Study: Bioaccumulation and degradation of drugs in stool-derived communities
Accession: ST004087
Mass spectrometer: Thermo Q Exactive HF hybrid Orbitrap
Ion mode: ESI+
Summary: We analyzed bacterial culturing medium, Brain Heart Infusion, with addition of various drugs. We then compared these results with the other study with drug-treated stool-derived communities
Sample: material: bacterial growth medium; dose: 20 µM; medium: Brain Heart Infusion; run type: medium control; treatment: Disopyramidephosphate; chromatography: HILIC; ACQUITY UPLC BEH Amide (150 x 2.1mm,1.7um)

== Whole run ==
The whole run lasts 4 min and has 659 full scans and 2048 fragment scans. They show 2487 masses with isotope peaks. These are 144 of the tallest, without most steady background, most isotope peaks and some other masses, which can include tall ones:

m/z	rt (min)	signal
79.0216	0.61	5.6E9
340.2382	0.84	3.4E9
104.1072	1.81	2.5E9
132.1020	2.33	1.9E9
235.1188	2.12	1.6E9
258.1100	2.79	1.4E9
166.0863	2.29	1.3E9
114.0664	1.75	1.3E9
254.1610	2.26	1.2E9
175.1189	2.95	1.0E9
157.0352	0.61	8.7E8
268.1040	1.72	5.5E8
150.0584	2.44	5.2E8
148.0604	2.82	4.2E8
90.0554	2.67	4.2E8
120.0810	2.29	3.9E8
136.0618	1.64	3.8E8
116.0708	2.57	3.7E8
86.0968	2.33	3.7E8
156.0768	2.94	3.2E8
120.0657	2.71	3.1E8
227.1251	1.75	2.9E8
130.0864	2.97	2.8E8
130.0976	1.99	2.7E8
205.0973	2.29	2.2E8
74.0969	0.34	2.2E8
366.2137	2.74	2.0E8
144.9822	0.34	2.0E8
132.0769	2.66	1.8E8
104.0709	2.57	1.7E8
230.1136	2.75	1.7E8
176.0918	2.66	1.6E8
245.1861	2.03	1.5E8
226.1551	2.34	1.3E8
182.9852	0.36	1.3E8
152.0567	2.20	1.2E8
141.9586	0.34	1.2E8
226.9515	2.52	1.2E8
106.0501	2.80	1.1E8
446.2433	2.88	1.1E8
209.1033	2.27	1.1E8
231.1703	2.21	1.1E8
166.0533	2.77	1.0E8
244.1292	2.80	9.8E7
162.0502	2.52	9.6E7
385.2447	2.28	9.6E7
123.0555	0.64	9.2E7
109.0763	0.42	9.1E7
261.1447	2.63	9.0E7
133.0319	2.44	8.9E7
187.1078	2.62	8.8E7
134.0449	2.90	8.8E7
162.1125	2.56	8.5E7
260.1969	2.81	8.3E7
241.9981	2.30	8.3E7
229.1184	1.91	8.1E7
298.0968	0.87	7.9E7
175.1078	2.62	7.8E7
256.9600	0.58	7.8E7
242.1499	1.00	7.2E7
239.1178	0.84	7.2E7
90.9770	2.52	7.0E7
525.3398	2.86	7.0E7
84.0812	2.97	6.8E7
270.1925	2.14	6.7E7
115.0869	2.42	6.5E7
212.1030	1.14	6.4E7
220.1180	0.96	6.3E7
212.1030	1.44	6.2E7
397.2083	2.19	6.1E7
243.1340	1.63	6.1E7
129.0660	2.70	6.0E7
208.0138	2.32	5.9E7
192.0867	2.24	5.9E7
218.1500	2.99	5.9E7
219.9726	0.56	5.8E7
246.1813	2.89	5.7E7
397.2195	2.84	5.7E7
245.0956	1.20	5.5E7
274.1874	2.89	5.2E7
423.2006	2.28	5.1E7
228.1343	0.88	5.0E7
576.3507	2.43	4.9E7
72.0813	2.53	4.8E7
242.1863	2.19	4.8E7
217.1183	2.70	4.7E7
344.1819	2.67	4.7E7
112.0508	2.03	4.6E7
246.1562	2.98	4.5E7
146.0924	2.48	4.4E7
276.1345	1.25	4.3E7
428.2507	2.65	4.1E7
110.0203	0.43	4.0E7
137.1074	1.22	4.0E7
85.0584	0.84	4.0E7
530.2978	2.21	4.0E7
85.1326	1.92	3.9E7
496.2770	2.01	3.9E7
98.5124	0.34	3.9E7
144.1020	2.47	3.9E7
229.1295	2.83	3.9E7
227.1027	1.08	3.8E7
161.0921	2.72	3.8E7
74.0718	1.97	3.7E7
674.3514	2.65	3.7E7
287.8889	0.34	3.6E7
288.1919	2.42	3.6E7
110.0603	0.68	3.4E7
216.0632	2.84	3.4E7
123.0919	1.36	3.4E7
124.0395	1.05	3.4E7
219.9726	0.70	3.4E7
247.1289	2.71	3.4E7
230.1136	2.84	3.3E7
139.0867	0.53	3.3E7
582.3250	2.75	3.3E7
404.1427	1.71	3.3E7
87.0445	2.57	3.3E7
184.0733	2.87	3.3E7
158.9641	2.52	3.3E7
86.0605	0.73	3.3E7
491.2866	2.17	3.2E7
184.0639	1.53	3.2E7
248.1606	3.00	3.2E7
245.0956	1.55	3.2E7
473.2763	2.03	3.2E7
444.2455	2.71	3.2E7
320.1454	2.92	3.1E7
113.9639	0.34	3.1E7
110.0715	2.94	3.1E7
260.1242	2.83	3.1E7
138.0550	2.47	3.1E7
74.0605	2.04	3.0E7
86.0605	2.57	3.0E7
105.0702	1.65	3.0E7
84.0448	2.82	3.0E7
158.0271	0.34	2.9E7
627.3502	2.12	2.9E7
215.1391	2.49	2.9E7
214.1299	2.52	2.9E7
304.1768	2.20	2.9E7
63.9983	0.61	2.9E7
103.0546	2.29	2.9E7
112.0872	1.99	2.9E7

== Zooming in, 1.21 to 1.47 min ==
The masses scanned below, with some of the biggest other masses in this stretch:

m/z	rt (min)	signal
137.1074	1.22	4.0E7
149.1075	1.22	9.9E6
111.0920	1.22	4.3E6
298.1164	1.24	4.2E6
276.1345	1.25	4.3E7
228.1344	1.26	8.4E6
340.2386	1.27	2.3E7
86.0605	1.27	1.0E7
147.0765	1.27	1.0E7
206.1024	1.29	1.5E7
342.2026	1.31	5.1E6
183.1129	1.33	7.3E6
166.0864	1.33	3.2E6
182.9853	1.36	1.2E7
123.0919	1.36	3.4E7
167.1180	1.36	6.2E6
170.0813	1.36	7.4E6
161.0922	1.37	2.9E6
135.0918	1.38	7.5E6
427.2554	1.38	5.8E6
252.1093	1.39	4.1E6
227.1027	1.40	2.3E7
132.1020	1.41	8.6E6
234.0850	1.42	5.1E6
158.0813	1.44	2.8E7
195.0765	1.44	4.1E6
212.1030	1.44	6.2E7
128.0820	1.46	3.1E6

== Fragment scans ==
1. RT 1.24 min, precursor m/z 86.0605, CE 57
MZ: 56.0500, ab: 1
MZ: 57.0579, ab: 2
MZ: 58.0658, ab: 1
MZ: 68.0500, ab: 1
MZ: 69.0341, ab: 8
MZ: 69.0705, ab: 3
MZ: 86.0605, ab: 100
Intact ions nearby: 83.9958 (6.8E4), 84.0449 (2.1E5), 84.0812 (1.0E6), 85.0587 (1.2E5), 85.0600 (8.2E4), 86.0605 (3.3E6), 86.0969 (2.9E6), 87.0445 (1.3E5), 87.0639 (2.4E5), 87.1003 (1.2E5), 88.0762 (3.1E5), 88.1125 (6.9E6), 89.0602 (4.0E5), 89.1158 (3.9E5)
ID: Precursor loses NH3 to 69.0341, H2O to 68.0500, CH2O to 56.0500. Low-mass fragments fit 69.0341 C4H5O+, 68.0500 C4H6N+, 58.0658 C3H8N+, 56.0500 C3H6N+.

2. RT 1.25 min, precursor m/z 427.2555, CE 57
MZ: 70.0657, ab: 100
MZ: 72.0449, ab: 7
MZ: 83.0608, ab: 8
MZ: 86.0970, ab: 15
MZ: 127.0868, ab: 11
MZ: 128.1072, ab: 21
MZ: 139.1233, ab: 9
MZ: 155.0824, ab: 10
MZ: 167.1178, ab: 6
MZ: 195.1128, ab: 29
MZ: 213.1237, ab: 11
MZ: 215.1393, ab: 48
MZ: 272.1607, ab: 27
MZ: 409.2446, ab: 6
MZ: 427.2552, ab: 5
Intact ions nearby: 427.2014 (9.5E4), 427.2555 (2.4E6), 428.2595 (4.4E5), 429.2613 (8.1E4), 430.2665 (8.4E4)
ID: Likely formula C20H34N4O6 ([M+H]+, ion C20H35N4O6+). Class: Polypeptides.
Candidates for C20H34N4O6 [M+H]+, with the chance of each: CC(=O)NC(CC(C)C)C(=O)NCC(=O)N1CCCC1C(=O)NC(C(=O)O)C(C)C (in silico): 12%; other: 88%

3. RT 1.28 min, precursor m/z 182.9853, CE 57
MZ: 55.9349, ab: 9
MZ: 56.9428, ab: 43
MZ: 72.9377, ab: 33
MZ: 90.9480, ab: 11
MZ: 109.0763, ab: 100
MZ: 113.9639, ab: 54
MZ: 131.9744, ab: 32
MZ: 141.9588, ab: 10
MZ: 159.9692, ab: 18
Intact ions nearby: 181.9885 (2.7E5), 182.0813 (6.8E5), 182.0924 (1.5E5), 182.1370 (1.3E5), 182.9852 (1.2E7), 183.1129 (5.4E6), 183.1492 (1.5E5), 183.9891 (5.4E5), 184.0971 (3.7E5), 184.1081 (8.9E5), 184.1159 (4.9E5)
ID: Likely inorganic or metal-containing ion.

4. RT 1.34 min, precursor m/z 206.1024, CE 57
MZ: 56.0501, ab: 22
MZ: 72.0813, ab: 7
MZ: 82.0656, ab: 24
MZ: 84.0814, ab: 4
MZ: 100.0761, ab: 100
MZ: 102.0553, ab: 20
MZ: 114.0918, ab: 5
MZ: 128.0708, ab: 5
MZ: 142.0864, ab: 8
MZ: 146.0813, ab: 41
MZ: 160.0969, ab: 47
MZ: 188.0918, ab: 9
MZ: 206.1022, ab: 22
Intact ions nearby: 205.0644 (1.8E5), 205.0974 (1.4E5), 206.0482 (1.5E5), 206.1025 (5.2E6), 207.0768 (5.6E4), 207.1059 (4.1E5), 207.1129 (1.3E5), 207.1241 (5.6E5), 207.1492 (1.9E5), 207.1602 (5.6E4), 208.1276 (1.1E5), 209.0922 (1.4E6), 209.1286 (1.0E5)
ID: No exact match. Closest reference: a known compound, CC(=O)OC(C)C(NC(C)C(O)O)C(=O)O ([M+H]+ 236.1129), shifted by -30.0106 (-CH2O). Likely C8H15NO5, observed as [M+H]+. The link is tentative.

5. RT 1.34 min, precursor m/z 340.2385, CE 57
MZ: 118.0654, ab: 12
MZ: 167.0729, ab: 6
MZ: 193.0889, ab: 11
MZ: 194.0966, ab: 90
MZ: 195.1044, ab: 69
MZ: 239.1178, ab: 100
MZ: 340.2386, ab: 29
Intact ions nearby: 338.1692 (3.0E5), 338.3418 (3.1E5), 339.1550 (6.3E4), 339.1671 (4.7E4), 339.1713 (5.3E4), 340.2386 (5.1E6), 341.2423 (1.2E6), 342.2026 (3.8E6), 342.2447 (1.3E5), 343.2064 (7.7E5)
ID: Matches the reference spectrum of disopyramide. Formula C21H29N3O, ion [M+H]+, structure CC(C)N(CCC(C(N)=O)(c1ccccc1)c1ccccn1)C(C)C. (Pyridines and derivatives)

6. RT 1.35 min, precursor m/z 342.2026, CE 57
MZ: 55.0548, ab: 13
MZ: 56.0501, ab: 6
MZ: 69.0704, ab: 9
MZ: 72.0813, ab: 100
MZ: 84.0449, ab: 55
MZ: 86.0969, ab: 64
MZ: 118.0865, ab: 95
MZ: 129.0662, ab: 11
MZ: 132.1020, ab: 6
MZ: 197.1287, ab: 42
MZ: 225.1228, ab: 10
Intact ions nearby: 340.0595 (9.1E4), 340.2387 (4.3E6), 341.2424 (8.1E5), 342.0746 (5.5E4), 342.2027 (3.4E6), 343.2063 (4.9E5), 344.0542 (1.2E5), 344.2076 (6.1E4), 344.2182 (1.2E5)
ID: Composition C16H28N3O5+; not identified further. Class: Polypeptides.
Candidates, with the chance of each: Glu-Ile-Val, CCC(C)C(NC(=O)C(N)CCC(=O)O)C(=O)NC(C(=O)O)C(C)C as [M+H-H2O]+: 11%; CCC(C)C(NC(=O)C1CCC(=O)N1)C(=O)NC(C(=O)O)C(C)C as [M+H]+ (in silico): 9%; other: 80%

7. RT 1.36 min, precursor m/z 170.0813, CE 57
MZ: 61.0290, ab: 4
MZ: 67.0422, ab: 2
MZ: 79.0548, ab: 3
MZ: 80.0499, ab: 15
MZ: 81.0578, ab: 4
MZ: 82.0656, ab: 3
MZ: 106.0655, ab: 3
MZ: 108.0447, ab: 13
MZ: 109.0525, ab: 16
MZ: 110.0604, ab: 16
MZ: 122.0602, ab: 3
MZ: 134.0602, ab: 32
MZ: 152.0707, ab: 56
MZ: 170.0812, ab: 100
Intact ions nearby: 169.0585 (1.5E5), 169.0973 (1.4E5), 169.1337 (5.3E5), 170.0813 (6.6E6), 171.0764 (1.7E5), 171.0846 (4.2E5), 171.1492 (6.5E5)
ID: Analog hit: Ginkgotoxin | COCc1c(CO)cnc(C)c1O | [M+H]+ | delta -14.0157 | -CH2. That gives C8H11NO3 ([M+H]+). Likely change: one CH2 fewer (demethylated form or lower homolog). The link is tentative.

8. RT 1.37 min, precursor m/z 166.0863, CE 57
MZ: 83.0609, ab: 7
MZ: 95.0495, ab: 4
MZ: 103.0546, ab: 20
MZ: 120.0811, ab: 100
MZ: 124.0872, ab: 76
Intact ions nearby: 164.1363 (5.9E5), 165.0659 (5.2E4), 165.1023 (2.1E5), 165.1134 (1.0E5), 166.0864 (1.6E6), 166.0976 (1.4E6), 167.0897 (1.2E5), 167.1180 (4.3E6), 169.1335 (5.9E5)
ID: Best structure, with high confidence: Phenylalanine, NC(Cc1ccccc1)C(=O)O (C9H11NO2, [M+H]+). Class: Carboxylic acids and derivatives.
Candidates for C9H11NO2 [M+H]+, with the chance of each: Phenylalanine, NC(Cc1ccccc1)C(=O)O: 92%; other: 8%

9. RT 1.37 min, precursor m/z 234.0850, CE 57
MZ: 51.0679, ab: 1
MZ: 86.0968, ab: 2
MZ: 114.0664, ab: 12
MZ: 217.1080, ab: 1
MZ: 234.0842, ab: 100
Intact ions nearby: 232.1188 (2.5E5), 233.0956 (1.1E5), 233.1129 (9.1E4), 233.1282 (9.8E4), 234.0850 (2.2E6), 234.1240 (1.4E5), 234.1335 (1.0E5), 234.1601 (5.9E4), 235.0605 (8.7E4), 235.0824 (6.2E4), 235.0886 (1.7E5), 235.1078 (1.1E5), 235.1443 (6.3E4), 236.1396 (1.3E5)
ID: Likely formula C9H13N3O3 ([M+Na]+, ion C9H13N3NaO3+). Class: Carboxylic acids and derivatives. Another ion of the same compound would help confirm this.

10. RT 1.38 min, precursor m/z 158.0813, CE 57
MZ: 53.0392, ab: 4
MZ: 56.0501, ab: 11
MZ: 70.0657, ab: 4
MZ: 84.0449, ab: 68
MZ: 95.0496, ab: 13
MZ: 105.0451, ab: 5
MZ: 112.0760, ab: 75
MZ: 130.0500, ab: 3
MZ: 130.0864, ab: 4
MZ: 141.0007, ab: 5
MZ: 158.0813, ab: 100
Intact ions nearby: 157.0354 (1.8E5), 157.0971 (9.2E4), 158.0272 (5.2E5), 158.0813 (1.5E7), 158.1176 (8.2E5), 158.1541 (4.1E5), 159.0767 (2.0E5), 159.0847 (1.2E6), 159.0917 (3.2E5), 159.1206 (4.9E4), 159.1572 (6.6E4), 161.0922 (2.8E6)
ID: Composition C7H12NO3+; not identified further.

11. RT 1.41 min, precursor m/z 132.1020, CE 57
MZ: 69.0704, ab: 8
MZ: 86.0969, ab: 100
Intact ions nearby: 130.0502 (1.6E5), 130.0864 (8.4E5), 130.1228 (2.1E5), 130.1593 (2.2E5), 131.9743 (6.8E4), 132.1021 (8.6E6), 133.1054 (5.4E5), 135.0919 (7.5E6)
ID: Composition C6H14NO2+; not identified further. Class: Carboxylic acids and derivatives. May be an in-source fragment.

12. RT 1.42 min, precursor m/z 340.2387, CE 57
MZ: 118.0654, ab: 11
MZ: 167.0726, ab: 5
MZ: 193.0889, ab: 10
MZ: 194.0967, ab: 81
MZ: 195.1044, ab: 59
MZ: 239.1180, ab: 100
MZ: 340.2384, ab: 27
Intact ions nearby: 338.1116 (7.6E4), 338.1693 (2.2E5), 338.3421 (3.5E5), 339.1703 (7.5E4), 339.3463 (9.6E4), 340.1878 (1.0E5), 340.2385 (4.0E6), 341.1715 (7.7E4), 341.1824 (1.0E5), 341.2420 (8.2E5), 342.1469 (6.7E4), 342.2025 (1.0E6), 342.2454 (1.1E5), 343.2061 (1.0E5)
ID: C21H29N3O, seen as [M+H]+. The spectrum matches disopyramide, CC(C)N(CCC(C(N)=O)(c1ccccc1)c1ccccn1)C(C)C (MSI level 2). (Organoheterocyclic compounds / Pyridines and derivatives)

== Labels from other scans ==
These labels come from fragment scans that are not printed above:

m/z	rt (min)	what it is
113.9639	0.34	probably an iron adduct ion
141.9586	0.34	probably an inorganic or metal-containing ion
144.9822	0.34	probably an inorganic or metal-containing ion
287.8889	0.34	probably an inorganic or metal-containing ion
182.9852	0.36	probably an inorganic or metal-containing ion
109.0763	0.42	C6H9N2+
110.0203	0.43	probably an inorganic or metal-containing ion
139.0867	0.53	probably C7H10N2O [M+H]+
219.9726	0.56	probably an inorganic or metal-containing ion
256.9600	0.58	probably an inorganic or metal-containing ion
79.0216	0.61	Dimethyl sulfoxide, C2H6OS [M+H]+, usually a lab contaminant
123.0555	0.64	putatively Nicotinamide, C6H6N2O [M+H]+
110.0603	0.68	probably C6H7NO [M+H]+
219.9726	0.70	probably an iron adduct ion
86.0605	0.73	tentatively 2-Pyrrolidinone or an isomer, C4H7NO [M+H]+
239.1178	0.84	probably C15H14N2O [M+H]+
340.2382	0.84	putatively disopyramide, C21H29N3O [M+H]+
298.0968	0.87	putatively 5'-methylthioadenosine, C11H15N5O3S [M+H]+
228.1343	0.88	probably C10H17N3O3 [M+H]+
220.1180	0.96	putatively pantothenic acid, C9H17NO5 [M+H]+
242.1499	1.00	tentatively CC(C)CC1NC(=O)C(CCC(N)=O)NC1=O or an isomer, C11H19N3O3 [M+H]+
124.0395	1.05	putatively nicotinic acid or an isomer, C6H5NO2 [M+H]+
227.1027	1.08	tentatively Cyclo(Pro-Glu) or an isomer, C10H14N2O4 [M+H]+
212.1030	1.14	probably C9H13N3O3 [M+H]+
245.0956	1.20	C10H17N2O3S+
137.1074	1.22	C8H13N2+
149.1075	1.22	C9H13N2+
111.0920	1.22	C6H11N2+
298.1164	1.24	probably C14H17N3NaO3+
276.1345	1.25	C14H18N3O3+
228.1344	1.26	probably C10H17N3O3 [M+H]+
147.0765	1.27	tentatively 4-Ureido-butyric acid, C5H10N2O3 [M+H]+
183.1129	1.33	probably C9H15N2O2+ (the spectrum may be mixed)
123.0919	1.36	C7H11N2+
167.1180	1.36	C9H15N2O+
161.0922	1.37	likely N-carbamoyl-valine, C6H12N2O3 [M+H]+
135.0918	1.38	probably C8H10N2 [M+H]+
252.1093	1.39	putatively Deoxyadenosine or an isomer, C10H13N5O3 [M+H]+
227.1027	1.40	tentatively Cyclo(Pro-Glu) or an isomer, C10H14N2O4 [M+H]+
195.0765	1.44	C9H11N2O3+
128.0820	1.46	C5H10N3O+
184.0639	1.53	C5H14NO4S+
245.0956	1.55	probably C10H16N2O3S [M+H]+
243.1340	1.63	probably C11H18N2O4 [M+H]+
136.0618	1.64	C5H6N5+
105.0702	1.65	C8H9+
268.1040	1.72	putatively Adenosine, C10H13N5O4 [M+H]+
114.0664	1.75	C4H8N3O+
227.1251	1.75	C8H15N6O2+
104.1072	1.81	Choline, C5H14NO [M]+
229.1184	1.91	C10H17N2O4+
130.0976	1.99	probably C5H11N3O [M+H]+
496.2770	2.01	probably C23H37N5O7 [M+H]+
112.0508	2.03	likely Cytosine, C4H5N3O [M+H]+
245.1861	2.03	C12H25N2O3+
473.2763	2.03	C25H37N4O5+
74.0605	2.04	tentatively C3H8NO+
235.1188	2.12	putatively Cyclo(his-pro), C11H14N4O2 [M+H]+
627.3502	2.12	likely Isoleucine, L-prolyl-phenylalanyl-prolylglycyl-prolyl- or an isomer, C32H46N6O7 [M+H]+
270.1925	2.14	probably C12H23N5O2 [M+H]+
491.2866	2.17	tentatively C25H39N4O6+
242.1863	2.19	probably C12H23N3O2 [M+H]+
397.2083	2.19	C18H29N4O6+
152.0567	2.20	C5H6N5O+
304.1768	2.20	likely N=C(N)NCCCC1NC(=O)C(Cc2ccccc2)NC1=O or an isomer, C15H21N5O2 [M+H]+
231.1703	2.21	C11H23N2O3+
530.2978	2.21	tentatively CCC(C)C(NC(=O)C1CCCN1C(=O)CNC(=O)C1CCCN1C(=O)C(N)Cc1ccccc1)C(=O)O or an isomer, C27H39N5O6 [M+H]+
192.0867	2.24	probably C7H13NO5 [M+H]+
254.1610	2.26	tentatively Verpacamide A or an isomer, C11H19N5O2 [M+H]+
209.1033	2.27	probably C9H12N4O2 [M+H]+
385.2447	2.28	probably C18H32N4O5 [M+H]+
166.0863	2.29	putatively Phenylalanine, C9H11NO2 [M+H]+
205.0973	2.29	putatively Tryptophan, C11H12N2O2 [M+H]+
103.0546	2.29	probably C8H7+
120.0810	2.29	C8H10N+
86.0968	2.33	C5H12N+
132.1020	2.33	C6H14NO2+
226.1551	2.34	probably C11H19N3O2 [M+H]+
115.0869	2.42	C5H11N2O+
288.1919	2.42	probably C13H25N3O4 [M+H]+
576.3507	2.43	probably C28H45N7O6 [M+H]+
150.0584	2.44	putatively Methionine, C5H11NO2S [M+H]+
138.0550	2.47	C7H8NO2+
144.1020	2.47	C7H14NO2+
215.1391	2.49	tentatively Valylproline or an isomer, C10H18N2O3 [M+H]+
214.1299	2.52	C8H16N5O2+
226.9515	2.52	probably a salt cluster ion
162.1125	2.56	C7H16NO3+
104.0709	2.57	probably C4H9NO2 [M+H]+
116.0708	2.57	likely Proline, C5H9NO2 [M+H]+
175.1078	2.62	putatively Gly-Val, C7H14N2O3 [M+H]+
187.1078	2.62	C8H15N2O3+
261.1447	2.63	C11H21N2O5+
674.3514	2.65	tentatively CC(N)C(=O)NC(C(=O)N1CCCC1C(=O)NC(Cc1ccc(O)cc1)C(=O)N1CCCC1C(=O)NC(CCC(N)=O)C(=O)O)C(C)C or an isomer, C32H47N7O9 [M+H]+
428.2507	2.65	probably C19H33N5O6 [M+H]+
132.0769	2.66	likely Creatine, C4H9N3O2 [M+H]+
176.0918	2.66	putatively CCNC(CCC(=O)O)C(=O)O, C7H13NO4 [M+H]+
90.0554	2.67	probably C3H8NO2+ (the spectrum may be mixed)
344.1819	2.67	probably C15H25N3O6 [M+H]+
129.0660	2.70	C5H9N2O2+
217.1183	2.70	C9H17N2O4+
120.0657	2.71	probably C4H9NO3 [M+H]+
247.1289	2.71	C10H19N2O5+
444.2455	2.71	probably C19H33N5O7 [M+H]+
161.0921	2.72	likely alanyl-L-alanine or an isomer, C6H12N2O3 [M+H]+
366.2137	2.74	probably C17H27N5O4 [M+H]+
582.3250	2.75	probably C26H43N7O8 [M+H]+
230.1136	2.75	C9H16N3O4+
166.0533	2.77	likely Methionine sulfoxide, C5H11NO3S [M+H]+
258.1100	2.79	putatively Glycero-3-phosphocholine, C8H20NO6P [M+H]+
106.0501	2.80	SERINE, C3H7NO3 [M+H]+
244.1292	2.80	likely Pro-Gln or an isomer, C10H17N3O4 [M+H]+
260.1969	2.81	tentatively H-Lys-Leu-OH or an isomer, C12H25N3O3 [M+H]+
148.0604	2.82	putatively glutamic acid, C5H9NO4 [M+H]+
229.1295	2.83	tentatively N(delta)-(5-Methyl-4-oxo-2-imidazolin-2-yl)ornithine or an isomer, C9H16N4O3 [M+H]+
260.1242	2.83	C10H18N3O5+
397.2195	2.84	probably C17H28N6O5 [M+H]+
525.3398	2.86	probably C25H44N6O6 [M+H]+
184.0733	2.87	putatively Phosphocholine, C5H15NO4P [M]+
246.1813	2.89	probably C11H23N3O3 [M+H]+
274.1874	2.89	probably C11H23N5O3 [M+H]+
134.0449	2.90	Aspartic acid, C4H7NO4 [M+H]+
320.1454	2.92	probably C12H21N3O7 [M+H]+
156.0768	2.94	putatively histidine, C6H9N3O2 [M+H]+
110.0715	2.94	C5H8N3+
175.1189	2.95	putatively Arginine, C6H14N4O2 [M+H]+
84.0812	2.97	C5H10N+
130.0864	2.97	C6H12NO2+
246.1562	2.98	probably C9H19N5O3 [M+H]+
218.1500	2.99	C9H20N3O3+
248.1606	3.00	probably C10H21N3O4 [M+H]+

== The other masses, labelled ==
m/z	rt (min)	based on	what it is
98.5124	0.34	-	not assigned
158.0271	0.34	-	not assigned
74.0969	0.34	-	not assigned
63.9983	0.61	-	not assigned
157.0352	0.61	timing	probably [2M+H]+ of the molecule that gives 79.0216 (Dimethyl sulfoxide), usually a lab contaminant
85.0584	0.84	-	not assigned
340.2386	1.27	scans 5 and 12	putatively disopyramide, C21H29N3O [M+H]+
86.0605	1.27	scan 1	not assigned
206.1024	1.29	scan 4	probably C8H15NO5 [M+H]+
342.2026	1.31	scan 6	C16H28N3O5+
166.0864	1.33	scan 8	Phenylalanine, C9H11NO2 [M+H]+
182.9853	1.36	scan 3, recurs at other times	probably an inorganic or metal-containing ion (perhaps background, or a peak's tail)
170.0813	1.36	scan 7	probably C8H11NO3 [M+H]+
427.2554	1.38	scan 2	probably C20H34N4O6 [M+H]+
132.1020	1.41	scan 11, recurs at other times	C6H14NO2+ (perhaps background, or a peak's tail)
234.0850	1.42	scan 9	probably C9H13N3O3 [M+Na]+
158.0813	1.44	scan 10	C7H12NO3+
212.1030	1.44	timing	probably [M+H]+ of the molecule that gives 234.0850 (C9H13N3O3)
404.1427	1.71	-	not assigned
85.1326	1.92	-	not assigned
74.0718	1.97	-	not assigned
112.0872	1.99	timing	probably [M+H-H2O]+ of the molecule that gives 130.0976 (C5H11N3O)
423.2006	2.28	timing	probably [M+K]+ of the molecule that gives 385.2447 (C18H32N4O5)
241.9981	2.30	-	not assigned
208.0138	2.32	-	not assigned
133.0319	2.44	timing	probably [M+H-NH3]+ of the molecule that gives 150.0584 (putatively Methionine)
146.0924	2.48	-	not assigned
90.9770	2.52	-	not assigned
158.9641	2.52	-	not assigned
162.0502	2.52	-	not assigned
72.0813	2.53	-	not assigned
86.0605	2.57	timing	probably [M+H-H2O]+ of the molecule that gives 104.0709 (C4H9NO2)
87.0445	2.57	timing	probably [M+H-NH3]+ of the molecule that gives 104.0709 (C4H9NO2)
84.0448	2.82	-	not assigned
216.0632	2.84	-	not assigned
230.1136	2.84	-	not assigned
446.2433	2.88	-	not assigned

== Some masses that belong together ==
- At 0.61 min, 2 masses probably come from one molecule, Dimethyl sulfoxide (C2H6OS), usually a lab contaminant: 79.0216 [M+H]+ and 157.0352 [2M+H]+.
- At 1.42 min, 2 masses probably come from one molecule, C9H13N3O3: 234.0850 [M+Na]+ and 212.1030 [M+H]+.
- At 1.99 min, 2 masses probably come from one molecule, C5H11N3O: 130.0976 [M+H]+ and 112.0872 [M+H-H2O]+.
- At 2.28 min, 2 masses probably come from one molecule, C18H32N4O5: 385.2447 [M+H]+ and 423.2006 [M+K]+.
- At 2.44 min, 2 masses probably come from one molecule, putatively Methionine (C5H11NO2S): 150.0584 [M+H]+ and 133.0319 [M+H-NH3]+.
- At 2.57 min, 3 masses probably come from one molecule, C4H9NO2: 104.0709 [M+H]+, 86.0605 [M+H-H2O]+ and 87.0445 [M+H-NH3]+.